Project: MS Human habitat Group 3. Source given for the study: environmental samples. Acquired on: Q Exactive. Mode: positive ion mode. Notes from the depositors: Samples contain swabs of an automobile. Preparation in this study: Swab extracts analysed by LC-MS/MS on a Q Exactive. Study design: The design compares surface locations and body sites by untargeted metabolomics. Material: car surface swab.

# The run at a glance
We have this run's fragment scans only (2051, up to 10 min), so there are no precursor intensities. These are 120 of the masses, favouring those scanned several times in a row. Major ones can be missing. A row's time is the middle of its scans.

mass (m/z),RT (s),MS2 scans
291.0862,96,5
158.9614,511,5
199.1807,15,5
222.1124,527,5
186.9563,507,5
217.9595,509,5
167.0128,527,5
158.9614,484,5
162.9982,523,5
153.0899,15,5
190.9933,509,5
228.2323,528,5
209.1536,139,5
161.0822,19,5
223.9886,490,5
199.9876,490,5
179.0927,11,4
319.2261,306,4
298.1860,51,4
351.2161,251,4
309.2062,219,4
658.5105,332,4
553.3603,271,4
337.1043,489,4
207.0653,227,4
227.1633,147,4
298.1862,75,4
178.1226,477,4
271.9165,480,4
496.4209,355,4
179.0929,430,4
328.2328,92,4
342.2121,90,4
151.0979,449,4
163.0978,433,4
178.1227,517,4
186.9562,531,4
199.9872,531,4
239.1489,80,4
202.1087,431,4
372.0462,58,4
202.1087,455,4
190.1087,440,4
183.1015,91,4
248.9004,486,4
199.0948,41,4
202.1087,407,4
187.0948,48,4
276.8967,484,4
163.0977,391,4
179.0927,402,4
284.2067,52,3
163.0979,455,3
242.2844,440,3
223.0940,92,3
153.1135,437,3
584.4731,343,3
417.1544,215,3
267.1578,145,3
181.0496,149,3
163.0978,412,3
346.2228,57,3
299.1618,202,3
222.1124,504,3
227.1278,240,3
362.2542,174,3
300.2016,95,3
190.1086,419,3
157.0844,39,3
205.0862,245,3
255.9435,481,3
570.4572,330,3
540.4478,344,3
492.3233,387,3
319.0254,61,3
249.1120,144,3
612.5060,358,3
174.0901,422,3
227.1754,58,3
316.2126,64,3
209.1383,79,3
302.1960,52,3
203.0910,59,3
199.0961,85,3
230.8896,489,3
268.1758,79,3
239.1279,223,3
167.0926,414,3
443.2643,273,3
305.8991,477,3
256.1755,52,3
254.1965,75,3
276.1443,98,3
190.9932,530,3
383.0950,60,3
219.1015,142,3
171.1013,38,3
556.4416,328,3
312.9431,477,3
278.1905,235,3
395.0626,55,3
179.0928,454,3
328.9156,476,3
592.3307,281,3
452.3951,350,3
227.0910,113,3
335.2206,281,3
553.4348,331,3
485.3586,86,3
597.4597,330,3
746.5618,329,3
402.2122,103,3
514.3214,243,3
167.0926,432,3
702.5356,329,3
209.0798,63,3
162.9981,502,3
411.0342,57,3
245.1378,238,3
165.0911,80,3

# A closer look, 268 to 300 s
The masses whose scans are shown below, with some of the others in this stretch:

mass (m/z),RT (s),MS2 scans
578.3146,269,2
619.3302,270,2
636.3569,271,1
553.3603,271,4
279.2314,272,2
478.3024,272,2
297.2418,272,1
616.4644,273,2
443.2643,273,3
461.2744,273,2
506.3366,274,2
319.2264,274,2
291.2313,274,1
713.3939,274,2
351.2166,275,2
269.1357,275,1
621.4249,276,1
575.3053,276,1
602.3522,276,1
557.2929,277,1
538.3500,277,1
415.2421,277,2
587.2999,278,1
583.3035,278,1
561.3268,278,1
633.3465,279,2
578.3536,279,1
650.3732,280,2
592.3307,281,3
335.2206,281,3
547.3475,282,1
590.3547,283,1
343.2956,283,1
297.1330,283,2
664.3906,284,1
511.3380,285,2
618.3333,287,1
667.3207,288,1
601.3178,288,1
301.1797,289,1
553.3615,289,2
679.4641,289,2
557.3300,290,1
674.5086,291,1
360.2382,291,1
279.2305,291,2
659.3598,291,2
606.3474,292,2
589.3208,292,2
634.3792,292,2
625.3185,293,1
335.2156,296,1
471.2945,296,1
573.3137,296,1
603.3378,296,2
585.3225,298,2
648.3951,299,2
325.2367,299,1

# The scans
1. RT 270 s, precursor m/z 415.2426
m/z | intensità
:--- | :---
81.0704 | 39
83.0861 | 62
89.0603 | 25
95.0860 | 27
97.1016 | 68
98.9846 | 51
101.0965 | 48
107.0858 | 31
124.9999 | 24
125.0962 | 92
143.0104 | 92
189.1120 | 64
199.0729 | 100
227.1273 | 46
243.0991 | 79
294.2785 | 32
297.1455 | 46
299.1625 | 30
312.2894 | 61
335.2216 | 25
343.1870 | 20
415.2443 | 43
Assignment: Tentatively bis(2-butoxyethyl) 2-(3-hydroxybutoxy)ethyl phosphate, CCCCOCCOP(=O)(OCCOCCCC)OCCOCCC(C)O (C18H39O8P, [M+H]+). Likely class: Organic phosphoric acids and derivatives.
Candidates for C18H39O8P [M+H]+, with the chance of each: bis(2-butoxyethyl) 2-(3-hydroxybutoxy)ethyl phosphate, CCCCOCCOP(=O)(OCCOCCCC)OCCOCCC(C)O (0.53) | bis(2-butoxyethyl) 2-(4-hydroxybutoxy)ethyl phosphate, CCCCOCCOP(=O)(OCCOCCCC)OCCOCCCCO (0.10) | bis(2-butoxyethyl) 2-(1-hydroxybutoxy)ethyl phosphate, CCCCOCCOP(=O)(OCCOCCCC)OCCOC(O)CCC (0.05) | bis(2-butoxyethyl) 2-(2-hydroxybutoxy)ethyl phosphate, CCCCOCCOP(=O)(OCCOCCCC)OCCOCC(O)CC (in silico) (0.04) | other (0.28)
Peak formulas, by exact mass: m/z 415.2443 precursor | m/z 343.1870 C14H32O7P+ loss of C4H8O | m/z 299.1625 C12H28O6P+ | m/z 297.1455 C12H26O6P+ | m/z 243.0991 C8H20O6P+ | m/z 227.1273 C12H19O4+ | m/z 199.0729 C6H16O5P+ | m/z 189.1120 C9H17O4+ | m/z 143.0104 C2H8O5P+ | m/z 125.0962 C8H13O+ | m/z 124.9999 C2H6O4P+ | m/z 107.0858 C8H11+ | m/z 101.0965 C6H13O+ | m/z 98.9846 H4O4P+ | m/z 97.1016 C7H13+ | m/z 95.0860 C7H11+ | m/z 89.0603 C4H9O2+ | m/z 83.0861 C6H11+ | m/z 81.0704 C6H9+

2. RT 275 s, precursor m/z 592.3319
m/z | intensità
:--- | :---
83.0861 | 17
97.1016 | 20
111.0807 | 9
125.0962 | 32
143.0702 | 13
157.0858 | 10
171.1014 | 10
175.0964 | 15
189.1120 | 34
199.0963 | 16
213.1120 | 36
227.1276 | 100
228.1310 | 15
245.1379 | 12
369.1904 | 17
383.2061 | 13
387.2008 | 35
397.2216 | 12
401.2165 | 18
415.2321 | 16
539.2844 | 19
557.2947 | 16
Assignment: Best ion formula, uncertain: C28H50NO12+.
Peak formulas, by exact mass: m/z 557.2947 C28H45O11+ loss of H2O + NH3 | m/z 539.2844 C28H43O10+ loss of 2 H2O + NH3 | m/z 415.2321 C21H35O8+ | m/z 401.2165 C20H33O8+ | m/z 397.2216 C21H33O7+ | m/z 387.2008 C19H31O8+ | m/z 383.2061 C20H31O7+ | m/z 369.1904 C19H29O7+ | m/z 245.1379 C12H21O5+ | m/z 227.1276 C12H19O4+ | m/z 213.1120 C11H17O4+ | m/z 199.0963 C10H15O4+ | m/z 189.1120 C9H17O4+ | m/z 175.0964 C8H15O4+ | m/z 171.1014 C9H15O3+ | m/z 157.0858 C8H13O3+ | m/z 143.0702 C7H11O3+ | m/z 125.0962 C8H13O+ | m/z 111.0807 C7H11O+ | m/z 97.1016 C7H13+ | m/z 83.0861 C6H11+

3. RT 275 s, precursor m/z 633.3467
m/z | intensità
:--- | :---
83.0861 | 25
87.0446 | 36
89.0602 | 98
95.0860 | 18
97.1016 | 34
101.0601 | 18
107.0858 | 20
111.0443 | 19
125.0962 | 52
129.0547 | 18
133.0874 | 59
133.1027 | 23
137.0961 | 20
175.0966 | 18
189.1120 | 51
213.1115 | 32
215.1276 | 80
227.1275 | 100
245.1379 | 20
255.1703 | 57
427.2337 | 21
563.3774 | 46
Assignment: Fragments with one fitting formula: 111.0443 C6H7O2+, 107.0858 C8H11+, 101.0601 C5H9O2+, 97.1016 C7H13+, 95.0860 C7H11+, 89.0602 C4H9O2+, 87.0446 C4H7O2+, 83.0861 C6H11+. Formula: undetermined. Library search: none.

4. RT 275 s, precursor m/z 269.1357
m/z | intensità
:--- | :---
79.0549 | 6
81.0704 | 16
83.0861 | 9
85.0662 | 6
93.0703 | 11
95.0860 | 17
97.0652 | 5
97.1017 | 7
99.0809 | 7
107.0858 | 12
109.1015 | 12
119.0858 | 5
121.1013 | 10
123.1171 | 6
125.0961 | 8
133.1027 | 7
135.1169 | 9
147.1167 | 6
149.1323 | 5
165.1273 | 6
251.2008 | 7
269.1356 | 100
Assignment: Best ion formula, uncertain: C12H22NaO5+.
Peak formulas, by exact mass: m/z 269.1356 precursor | m/z 165.1273 C11H17O+ | m/z 149.1323 C11H17+ | m/z 147.1167 C11H15+ | m/z 135.1169 C10H15+ | m/z 125.0961 C8H13O+ | m/z 123.1171 C9H15+ | m/z 121.1013 C9H13+ | m/z 119.0858 C9H11+ | m/z 109.1015 C8H13+ | m/z 107.0858 C8H11+ | m/z 99.0809 C6H11O+ | m/z 97.1017 C7H13+ | m/z 97.0652 C6H9O+ | m/z 95.0860 C7H11+ | m/z 93.0703 C7H9+ | m/z 83.0861 C6H11+ | m/z 81.0704 C6H9+ | m/z 79.0549 C6H7+

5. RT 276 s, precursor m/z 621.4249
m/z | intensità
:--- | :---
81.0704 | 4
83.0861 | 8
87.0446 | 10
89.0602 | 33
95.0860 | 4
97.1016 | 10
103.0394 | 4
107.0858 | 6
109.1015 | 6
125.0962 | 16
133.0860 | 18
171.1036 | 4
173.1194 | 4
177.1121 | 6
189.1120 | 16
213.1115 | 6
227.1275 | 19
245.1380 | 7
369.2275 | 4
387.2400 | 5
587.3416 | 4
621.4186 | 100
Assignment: Fragments with one fitting formula: 109.1015 C8H13+, 107.0858 C8H11+, 103.0394 C4H7O3+, 97.1016 C7H13+, 95.0860 C7H11+, 89.0602 C4H9O2+, 87.0446 C4H7O2+, 83.0861 C6H11+, 81.0704 C6H9+. Formula: undetermined. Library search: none.

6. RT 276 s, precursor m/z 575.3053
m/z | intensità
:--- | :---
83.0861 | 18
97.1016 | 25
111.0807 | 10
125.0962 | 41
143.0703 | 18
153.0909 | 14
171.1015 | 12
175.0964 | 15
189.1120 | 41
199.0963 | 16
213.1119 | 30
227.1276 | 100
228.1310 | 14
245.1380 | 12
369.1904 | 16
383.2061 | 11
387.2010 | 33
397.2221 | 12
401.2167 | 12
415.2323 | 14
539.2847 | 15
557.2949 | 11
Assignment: Best ion formula, uncertain: C28H47O12+.
Peak formulas, by exact mass: m/z 557.2949 C28H45O11+ loss of H2O | m/z 539.2847 C28H43O10+ loss of 2 H2O | m/z 415.2323 C21H35O8+ | m/z 401.2167 C20H33O8+ | m/z 397.2221 C21H33O7+ | m/z 387.2010 C19H31O8+ | m/z 383.2061 C20H31O7+ | m/z 369.1904 C19H29O7+ | m/z 245.1380 C12H21O5+ | m/z 227.1276 C12H19O4+ | m/z 213.1119 C11H17O4+ | m/z 199.0963 C10H15O4+ | m/z 189.1120 C9H17O4+ | m/z 175.0964 C8H15O4+ | m/z 171.1015 C9H15O3+ | m/z 153.0909 C9H13O2+ | m/z 143.0703 C7H11O3+ | m/z 125.0962 C8H13O+ | m/z 111.0807 C7H11O+ | m/z 97.1016 C7H13+ | m/z 83.0861 C6H11+

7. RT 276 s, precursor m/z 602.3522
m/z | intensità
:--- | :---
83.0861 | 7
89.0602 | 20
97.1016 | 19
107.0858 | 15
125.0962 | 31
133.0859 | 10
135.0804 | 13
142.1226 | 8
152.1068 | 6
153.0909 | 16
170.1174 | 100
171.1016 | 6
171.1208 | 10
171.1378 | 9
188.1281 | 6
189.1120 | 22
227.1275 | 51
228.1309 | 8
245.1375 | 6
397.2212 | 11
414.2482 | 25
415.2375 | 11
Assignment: Best ion formula, uncertain: C30H52NO11+.
Peak formulas, by exact mass: m/z 414.2482 C21H36NO7+ | m/z 397.2212 C21H33O7+ | m/z 245.1375 C12H21O5+ | m/z 227.1275 C12H19O4+ | m/z 189.1120 C9H17O4+ | m/z 188.1281 C9H18NO3+ | m/z 171.1378 C10H19O2+ | m/z 171.1016 C9H15O3+ | m/z 170.1174 C9H16NO2+ | m/z 153.0909 C9H13O2+ | m/z 152.1068 C9H14NO+ | m/z 142.1226 C8H16NO+ | m/z 135.0804 C9H11O+ | m/z 125.0962 C8H13O+ | m/z 107.0858 C8H11+ | m/z 97.1016 C7H13+ | m/z 89.0602 C4H9O2+ | m/z 83.0861 C6H11+

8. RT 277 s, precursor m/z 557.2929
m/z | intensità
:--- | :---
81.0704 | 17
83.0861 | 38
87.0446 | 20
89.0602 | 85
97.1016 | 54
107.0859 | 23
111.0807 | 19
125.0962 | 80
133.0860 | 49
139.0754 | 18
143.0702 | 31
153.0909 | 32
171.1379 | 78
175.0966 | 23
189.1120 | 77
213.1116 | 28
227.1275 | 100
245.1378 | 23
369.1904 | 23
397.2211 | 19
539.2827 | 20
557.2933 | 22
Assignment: Best ion formula, uncertain: C28H45O11+. Another ion of the same compound would help confirm this.
Peak formulas, by exact mass: m/z 557.2933 precursor | m/z 397.2211 C21H33O7+ | m/z 369.1904 C19H29O7+ | m/z 245.1378 C12H21O5+ | m/z 227.1275 C12H19O4+ | m/z 213.1116 C11H17O4+ | m/z 189.1120 C9H17O4+ | m/z 175.0966 C8H15O4+ | m/z 171.1379 C10H19O2+ | m/z 153.0909 C9H13O2+ | m/z 143.0702 C7H11O3+ | m/z 139.0754 C8H11O2+ | m/z 125.0962 C8H13O+ | m/z 111.0807 C7H11O+ | m/z 107.0859 C8H11+ | m/z 97.1016 C7H13+ | m/z 89.0602 C4H9O2+ | m/z 87.0446 C4H7O2+ | m/z 83.0861 C6H11+ | m/z 81.0704 C6H9+

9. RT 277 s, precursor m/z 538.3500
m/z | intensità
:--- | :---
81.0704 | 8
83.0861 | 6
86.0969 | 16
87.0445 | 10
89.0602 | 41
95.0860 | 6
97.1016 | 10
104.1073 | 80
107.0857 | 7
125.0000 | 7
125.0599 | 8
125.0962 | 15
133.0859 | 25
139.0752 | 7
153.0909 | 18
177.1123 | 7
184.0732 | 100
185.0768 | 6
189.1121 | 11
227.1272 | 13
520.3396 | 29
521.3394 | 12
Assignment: Tentatively the lipid LPC 18:1;O (C26H52NO8P, [M+H]+).
Peak formulas, by exact mass: m/z 520.3396 C26H51NO7P+ loss of H2O | m/z 227.1272 C12H19O4+ | m/z 189.1121 C9H17O4+ | m/z 184.0732 C5H15NO4P+ | m/z 153.0909 C9H13O2+ | m/z 139.0752 C8H11O2+ | m/z 125.0962 C8H13O+ | m/z 125.0599 C7H9O2+ | m/z 125.0000 C2H6O4P+ | m/z 107.0857 C8H11+ | m/z 104.1073 C5H14NO+ | m/z 97.1016 C7H13+ | m/z 95.0860 C7H11+ | m/z 89.0602 C4H9O2+ | m/z 87.0445 C4H7O2+ | m/z 86.0969 C5H12N+ | m/z 83.0861 C6H11+ | m/z 81.0704 C6H9+

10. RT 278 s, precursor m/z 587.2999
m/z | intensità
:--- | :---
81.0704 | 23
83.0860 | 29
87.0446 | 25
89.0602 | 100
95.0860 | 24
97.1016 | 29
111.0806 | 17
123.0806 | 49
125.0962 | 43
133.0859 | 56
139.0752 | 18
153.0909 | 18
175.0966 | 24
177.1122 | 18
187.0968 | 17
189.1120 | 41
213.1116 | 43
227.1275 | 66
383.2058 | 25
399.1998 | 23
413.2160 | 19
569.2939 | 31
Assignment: Fragments with one fitting formula: 97.1016 C7H13+, 95.0860 C7H11+, 89.0602 C4H9O2+, 87.0446 C4H7O2+, 83.0860 C6H11+, 81.0704 C6H9+. Formula: undetermined. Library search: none.

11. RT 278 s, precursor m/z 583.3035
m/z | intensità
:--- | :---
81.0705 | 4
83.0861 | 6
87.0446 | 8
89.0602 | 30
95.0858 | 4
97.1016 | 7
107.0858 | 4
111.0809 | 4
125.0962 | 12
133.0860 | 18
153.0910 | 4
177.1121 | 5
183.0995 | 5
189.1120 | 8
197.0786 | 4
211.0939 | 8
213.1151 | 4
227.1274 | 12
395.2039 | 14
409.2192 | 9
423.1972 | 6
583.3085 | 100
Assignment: Fragments with one fitting formula: 111.0809 C7H11O+, 107.0858 C8H11+, 97.1016 C7H13+, 95.0858 C7H11+, 89.0602 C4H9O2+, 87.0446 C4H7O2+, 83.0861 C6H11+, 81.0705 C6H9+. Formula: undetermined. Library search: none.

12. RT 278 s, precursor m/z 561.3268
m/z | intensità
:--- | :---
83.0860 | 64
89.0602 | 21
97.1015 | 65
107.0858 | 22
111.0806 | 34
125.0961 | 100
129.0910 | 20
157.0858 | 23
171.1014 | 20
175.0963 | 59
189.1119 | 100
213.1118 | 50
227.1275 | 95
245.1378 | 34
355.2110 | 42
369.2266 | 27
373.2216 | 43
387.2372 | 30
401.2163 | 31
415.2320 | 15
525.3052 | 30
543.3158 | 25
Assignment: Best ion formula, uncertain: C28H49O11+.
Peak formulas, by exact mass: m/z 543.3158 C28H47O10+ loss of H2O | m/z 525.3052 C28H45O9+ loss of 2 H2O | m/z 415.2320 C21H35O8+ | m/z 401.2163 C20H33O8+ | m/z 387.2372 C20H35O7+ | m/z 373.2216 C19H33O7+ | m/z 369.2266 C20H33O6+ | m/z 355.2110 C19H31O6+ | m/z 245.1378 C12H21O5+ | m/z 227.1275 C12H19O4+ | m/z 213.1118 C11H17O4+ | m/z 189.1119 C9H17O4+ | m/z 175.0963 C8H15O4+ | m/z 171.1014 C9H15O3+ | m/z 157.0858 C8H13O3+ | m/z 129.0910 C7H13O2+ | m/z 125.0961 C8H13O+ | m/z 111.0806 C7H11O+ | m/z 107.0858 C8H11+ | m/z 97.1015 C7H13+ | m/z 89.0602 C4H9O2+ | m/z 83.0860 C6H11+

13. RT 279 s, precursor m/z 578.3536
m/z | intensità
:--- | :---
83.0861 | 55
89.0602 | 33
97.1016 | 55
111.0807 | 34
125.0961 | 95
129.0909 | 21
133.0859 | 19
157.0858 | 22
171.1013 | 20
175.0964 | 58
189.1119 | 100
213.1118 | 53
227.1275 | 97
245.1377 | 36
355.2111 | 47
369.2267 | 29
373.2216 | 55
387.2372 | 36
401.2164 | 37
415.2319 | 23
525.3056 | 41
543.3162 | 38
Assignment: Best ion formula, uncertain: C28H52NO11+.
Peak formulas, by exact mass: m/z 543.3162 C28H47O10+ loss of H2O + NH3 | m/z 525.3056 C28H45O9+ loss of 2 H2O + NH3 | m/z 415.2319 C21H35O8+ | m/z 401.2164 C20H33O8+ | m/z 387.2372 C20H35O7+ | m/z 373.2216 C19H33O7+ | m/z 369.2267 C20H33O6+ | m/z 355.2111 C19H31O6+ | m/z 245.1377 C12H21O5+ | m/z 227.1275 C12H19O4+ | m/z 213.1118 C11H17O4+ | m/z 189.1119 C9H17O4+ | m/z 175.0964 C8H15O4+ | m/z 171.1013 C9H15O3+ | m/z 157.0858 C8H13O3+ | m/z 129.0909 C7H13O2+ | m/z 125.0961 C8H13O+ | m/z 111.0807 C7H11O+ | m/z 97.1016 C7H13+ | m/z 89.0602 C4H9O2+ | m/z 83.0861 C6H11+

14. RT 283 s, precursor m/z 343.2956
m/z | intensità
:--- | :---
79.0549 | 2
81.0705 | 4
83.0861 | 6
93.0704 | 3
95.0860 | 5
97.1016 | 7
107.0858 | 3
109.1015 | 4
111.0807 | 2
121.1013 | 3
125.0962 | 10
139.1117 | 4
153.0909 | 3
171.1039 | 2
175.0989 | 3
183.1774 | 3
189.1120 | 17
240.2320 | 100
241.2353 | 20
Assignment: Composition C19H39N2O3+; not identified further.
Peak formulas, by exact mass: m/z 240.2320 C15H30NO+ | m/z 125.0962 C8H13O+ | m/z 97.1016 C7H13+ | m/z 95.0860 C7H11+ | m/z 83.0861 C6H11+

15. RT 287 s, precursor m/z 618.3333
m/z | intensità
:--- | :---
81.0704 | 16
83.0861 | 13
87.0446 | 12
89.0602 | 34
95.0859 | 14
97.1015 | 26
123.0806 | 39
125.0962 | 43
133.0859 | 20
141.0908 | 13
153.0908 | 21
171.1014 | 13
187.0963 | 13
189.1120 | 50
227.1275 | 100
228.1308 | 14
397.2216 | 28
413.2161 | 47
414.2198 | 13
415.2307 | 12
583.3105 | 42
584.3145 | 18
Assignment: Fragments with one fitting formula: 97.1015 C7H13+, 95.0859 C7H11+, 89.0602 C4H9O2+, 87.0446 C4H7O2+, 83.0861 C6H11+, 81.0704 C6H9+. Formula: undetermined. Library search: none.

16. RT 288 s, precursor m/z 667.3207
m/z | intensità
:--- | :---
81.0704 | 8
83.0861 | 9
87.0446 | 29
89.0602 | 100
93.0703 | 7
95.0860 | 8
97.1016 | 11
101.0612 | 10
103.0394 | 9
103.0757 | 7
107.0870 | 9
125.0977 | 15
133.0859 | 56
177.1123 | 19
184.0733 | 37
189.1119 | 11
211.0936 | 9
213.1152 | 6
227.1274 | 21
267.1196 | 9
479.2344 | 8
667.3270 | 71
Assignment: Fragments with one fitting formula: 103.0757 C5H11O2+, 103.0394 C4H7O3+, 97.1016 C7H13+, 95.0860 C7H11+, 93.0703 C7H9+, 89.0602 C4H9O2+, 87.0446 C4H7O2+, 83.0861 C6H11+, 81.0704 C6H9+. Formula: undetermined. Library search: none.

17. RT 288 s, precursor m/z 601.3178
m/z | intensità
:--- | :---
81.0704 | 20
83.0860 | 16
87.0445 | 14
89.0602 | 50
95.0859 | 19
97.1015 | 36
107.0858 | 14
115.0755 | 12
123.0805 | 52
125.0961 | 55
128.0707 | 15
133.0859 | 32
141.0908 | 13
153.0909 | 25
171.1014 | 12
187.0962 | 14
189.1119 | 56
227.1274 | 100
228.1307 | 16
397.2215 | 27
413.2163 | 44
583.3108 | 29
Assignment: Likely formula C30H48O12 ([M+H]+, ion C30H49O12+).
Peak formulas, by exact mass: m/z 583.3108 C30H47O11+ loss of H2O | m/z 413.2163 C21H33O8+ | m/z 397.2215 C21H33O7+ | m/z 227.1274 C12H19O4+ | m/z 189.1119 C9H17O4+ | m/z 187.0962 C9H15O4+ | m/z 171.1014 C9H15O3+ | m/z 153.0909 C9H13O2+ | m/z 141.0908 C8H13O2+ | m/z 125.0961 C8H13O+ | m/z 123.0805 C8H11O+ | m/z 115.0755 C6H11O2+ | m/z 107.0858 C8H11+ | m/z 97.1015 C7H13+ | m/z 95.0859 C7H11+ | m/z 89.0602 C4H9O2+ | m/z 87.0445 C4H7O2+ | m/z 83.0860 C6H11+ | m/z 81.0704 C6H9+

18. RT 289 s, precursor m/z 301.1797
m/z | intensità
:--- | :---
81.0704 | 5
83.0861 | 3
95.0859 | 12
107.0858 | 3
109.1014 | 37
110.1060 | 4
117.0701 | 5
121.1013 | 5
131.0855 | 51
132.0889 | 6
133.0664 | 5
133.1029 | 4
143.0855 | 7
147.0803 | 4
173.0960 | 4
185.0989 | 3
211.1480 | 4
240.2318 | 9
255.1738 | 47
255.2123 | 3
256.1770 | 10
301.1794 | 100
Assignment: Composition C19H25O3+; not identified further. Likely class: Prenol lipids.
Peak formulas, by exact mass: m/z 301.1794 precursor | m/z 255.1738 C18H23O+ loss of CH2O2 | m/z 211.1480 C16H19+ loss of C3H6O3 | m/z 173.0960 C12H13O+ | m/z 147.0803 C10H11O+ | m/z 143.0855 C11H11+ | m/z 131.0855 C10H11+ | m/z 121.1013 C9H13+ | m/z 117.0701 C9H9+ | m/z 109.1014 C8H13+ | m/z 107.0858 C8H11+ | m/z 95.0859 C7H11+ | m/z 83.0861 C6H11+ | m/z 81.0704 C6H9+

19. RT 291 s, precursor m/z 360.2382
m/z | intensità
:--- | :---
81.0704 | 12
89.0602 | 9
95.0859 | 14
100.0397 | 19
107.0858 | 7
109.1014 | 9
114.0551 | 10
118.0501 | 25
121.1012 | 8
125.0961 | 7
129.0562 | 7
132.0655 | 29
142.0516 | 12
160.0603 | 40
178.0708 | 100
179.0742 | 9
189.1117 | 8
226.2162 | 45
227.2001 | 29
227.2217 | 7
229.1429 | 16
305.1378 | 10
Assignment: Likely formula C18H33NO6 ([M+H]+, ion C18H34NO6+).
Peak formulas, by exact mass: m/z 229.1429 C12H21O4+ | m/z 227.2001 C14H27O2+ | m/z 226.2162 C14H28NO+ | m/z 189.1117 C9H17O4+ | m/z 178.0708 C6H12NO5+ | m/z 160.0603 C6H10NO4+ | m/z 132.0655 C5H10NO3+ | m/z 125.0961 C8H13O+ | m/z 121.1012 C9H13+ | m/z 118.0501 C4H8NO3+ | m/z 114.0551 C5H8NO2+ | m/z 109.1014 C8H13+ | m/z 107.0858 C8H11+ | m/z 100.0397 C4H6NO2+ | m/z 95.0859 C7H11+ | m/z 89.0602 C4H9O2+ | m/z 81.0704 C6H9+

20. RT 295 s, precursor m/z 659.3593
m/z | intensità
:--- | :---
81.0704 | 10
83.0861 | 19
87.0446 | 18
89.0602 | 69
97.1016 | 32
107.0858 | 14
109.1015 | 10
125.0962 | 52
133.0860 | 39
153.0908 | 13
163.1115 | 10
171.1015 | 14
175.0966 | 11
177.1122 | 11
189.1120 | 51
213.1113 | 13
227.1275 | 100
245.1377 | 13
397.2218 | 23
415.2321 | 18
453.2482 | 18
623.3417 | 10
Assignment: Best ion formula, uncertain: C31H56NaO13+. This spectrum alone may not be enough to confirm it.
Peak formulas, by exact mass: m/z 453.2482 C22H38NaO8+ | m/z 227.1275 C12H19O4+ | m/z 213.1113 C11H17O4+ | m/z 189.1120 C9H17O4+ | m/z 175.0966 C8H15O4+ | m/z 171.1015 C9H15O3+ | m/z 163.1115 C11H15O+ | m/z 153.0908 C9H13O2+ | m/z 125.0962 C8H13O+ | m/z 109.1015 C8H13+ | m/z 107.0858 C8H11+ | m/z 97.1016 C7H13+ | m/z 89.0602 C4H9O2+ | m/z 87.0446 C4H7O2+ | m/z 83.0861 C6H11+ | m/z 81.0704 C6H9+

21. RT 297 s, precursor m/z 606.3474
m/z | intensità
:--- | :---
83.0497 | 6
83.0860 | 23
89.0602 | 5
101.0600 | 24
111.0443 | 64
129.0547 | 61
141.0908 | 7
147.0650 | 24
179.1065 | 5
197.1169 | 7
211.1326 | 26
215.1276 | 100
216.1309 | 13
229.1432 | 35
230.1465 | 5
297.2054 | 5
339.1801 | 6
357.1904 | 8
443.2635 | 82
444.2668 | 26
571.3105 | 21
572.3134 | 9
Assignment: Best ion formula, uncertain: C29H52NO12+.
Peak formulas, by exact mass: m/z 571.3105 C29H47O11+ loss of H2O + NH3 | m/z 443.2635 C23H39O8+ | m/z 357.1904 C18H29O7+ | m/z 339.1801 C18H27O6+ | m/z 297.2054 C17H29O4+ | m/z 229.1432 C12H21O4+ | m/z 215.1276 C11H19O4+ | m/z 211.1326 C12H19O3+ | m/z 197.1169 C11H17O3+ | m/z 179.1065 C11H15O2+ | m/z 147.0650 C6H11O4+ | m/z 141.0908 C8H13O2+ | m/z 129.0547 C6H9O3+ | m/z 111.0443 C6H7O2+ | m/z 101.0600 C5H9O2+ | m/z 89.0602 C4H9O2+ | m/z 83.0860 C6H11+ | m/z 83.0497 C5H7O+

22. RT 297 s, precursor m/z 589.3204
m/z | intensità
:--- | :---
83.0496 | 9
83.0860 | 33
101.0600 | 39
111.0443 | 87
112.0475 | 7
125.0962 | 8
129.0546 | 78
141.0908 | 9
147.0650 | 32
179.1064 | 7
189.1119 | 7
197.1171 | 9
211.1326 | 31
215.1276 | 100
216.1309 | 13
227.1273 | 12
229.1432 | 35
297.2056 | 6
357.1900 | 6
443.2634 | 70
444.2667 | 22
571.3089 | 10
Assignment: Best ion formula, uncertain: C29H49O12+.
Peak formulas, by exact mass: m/z 443.2634 C23H39O8+ | m/z 357.1900 C18H29O7+ | m/z 297.2056 C17H29O4+ | m/z 229.1432 C12H21O4+ | m/z 227.1273 C12H19O4+ | m/z 215.1276 C11H19O4+ | m/z 211.1326 C12H19O3+ | m/z 197.1171 C11H17O3+ | m/z 189.1119 C9H17O4+ | m/z 179.1064 C11H15O2+ | m/z 147.0650 C6H11O4+ | m/z 141.0908 C8H13O2+ | m/z 129.0546 C6H9O3+ | m/z 125.0962 C8H13O+ | m/z 111.0443 C6H7O2+ | m/z 101.0600 C5H9O2+ | m/z 83.0860 C6H11+ | m/z 83.0496 C5H7O+

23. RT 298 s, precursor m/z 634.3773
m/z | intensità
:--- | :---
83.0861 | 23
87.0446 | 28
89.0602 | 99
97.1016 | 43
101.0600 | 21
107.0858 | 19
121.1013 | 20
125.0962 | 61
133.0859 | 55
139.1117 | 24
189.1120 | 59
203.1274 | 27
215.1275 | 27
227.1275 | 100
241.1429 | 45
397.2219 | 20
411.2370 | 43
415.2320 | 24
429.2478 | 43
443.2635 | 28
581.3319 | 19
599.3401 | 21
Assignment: Best ion formula, uncertain: C31H56NO12+.
Peak formulas, by exact mass: m/z 581.3319 C31H49O10+ loss of 2 H2O + NH3 | m/z 443.2635 C23H39O8+ | m/z 429.2478 C22H37O8+ | m/z 415.2320 C21H35O8+ | m/z 411.2370 C22H35O7+ | m/z 397.2219 C21H33O7+ | m/z 241.1429 C13H21O4+ | m/z 227.1275 C12H19O4+ | m/z 215.1275 C11H19O4+ | m/z 203.1274 C10H19O4+ | m/z 189.1120 C9H17O4+ | m/z 139.1117 C9H15O+ | m/z 125.0962 C8H13O+ | m/z 121.1013 C9H13+ | m/z 107.0858 C8H11+ | m/z 101.0600 C5H9O2+ | m/z 97.1016 C7H13+ | m/z 89.0602 C4H9O2+ | m/z 87.0446 C4H7O2+ | m/z 83.0861 C6H11+

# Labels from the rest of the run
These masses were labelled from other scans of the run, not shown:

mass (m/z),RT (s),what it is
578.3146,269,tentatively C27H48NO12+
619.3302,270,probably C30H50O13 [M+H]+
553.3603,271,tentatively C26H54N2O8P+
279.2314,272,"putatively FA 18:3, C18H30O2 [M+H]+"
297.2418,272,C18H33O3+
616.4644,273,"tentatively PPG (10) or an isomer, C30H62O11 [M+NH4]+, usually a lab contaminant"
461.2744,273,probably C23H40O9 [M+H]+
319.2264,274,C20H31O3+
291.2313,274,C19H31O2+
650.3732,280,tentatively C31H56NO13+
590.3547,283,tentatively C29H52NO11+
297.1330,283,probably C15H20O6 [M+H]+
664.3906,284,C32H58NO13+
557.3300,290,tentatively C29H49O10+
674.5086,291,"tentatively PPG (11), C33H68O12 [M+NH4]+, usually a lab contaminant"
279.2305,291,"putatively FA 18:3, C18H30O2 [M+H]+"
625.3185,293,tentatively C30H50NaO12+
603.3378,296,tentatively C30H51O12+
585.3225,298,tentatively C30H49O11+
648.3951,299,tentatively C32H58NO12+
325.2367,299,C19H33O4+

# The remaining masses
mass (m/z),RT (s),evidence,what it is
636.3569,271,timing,probably [M+NH4]+ of the molecule that gives 619.3302 (C30H50O13)
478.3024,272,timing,probably [M+NH4]+ of the molecule that gives 461.2744 (C23H40O9)
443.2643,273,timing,probably [M+H-H2O]+ of the molecule that gives 461.2744 (C23H40O9)
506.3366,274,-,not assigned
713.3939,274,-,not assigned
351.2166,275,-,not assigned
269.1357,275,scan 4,tentatively C12H22NaO5+
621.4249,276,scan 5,not assigned
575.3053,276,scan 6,tentatively C28H47O12+
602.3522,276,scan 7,tentatively C30H52NO11+
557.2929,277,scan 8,tentatively C28H45O11+
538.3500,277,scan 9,"tentatively LPC 18:1;O, C26H52NO8P [M+H]+"
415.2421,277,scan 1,"tentatively bis(2-butoxyethyl) 2-(3-hydroxybutoxy)ethyl phosphate, C18H39O8P [M+H]+, usually a lab contaminant"
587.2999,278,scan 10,not assigned
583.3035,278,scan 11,not assigned
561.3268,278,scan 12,tentatively C28H49O11+
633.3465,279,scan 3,not assigned
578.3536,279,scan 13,tentatively C28H52NO11+
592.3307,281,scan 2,tentatively C28H50NO12+
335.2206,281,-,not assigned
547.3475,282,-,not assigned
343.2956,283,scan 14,C19H39N2O3+
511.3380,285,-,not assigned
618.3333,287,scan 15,not assigned
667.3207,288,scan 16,not assigned
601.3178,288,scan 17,probably C30H48O12 [M+H]+
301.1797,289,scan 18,C19H25O3+
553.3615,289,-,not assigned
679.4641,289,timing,"probably [M+Na]+ of the molecule that gives 674.5086 (tentatively PPG (11)), usually a lab contaminant"
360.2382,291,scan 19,probably C18H33NO6 [M+H]+
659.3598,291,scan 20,tentatively C31H56NaO13+
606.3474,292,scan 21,tentatively C29H52NO12+
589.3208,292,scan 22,tentatively C29H49O12+
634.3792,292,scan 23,tentatively C31H56NO12+
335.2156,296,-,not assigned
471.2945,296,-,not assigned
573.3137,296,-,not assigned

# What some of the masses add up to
- At 270 s, 2 masses probably come from one molecule, C30H50O13: 619.3302 [M+H]+ and 636.3569 [M+NH4]+.
- At 273 s, 3 masses probably come from one molecule, C23H40O9: 461.2744 [M+H]+, 478.3024 [M+NH4]+ and 443.2643 [M+H-H2O]+.
- At 291 s, 2 masses probably come from one molecule, tentatively PPG (11) (C33H68O12), usually a lab contaminant: 674.5086 [M+NH4]+ and 679.4641 [M+Na]+.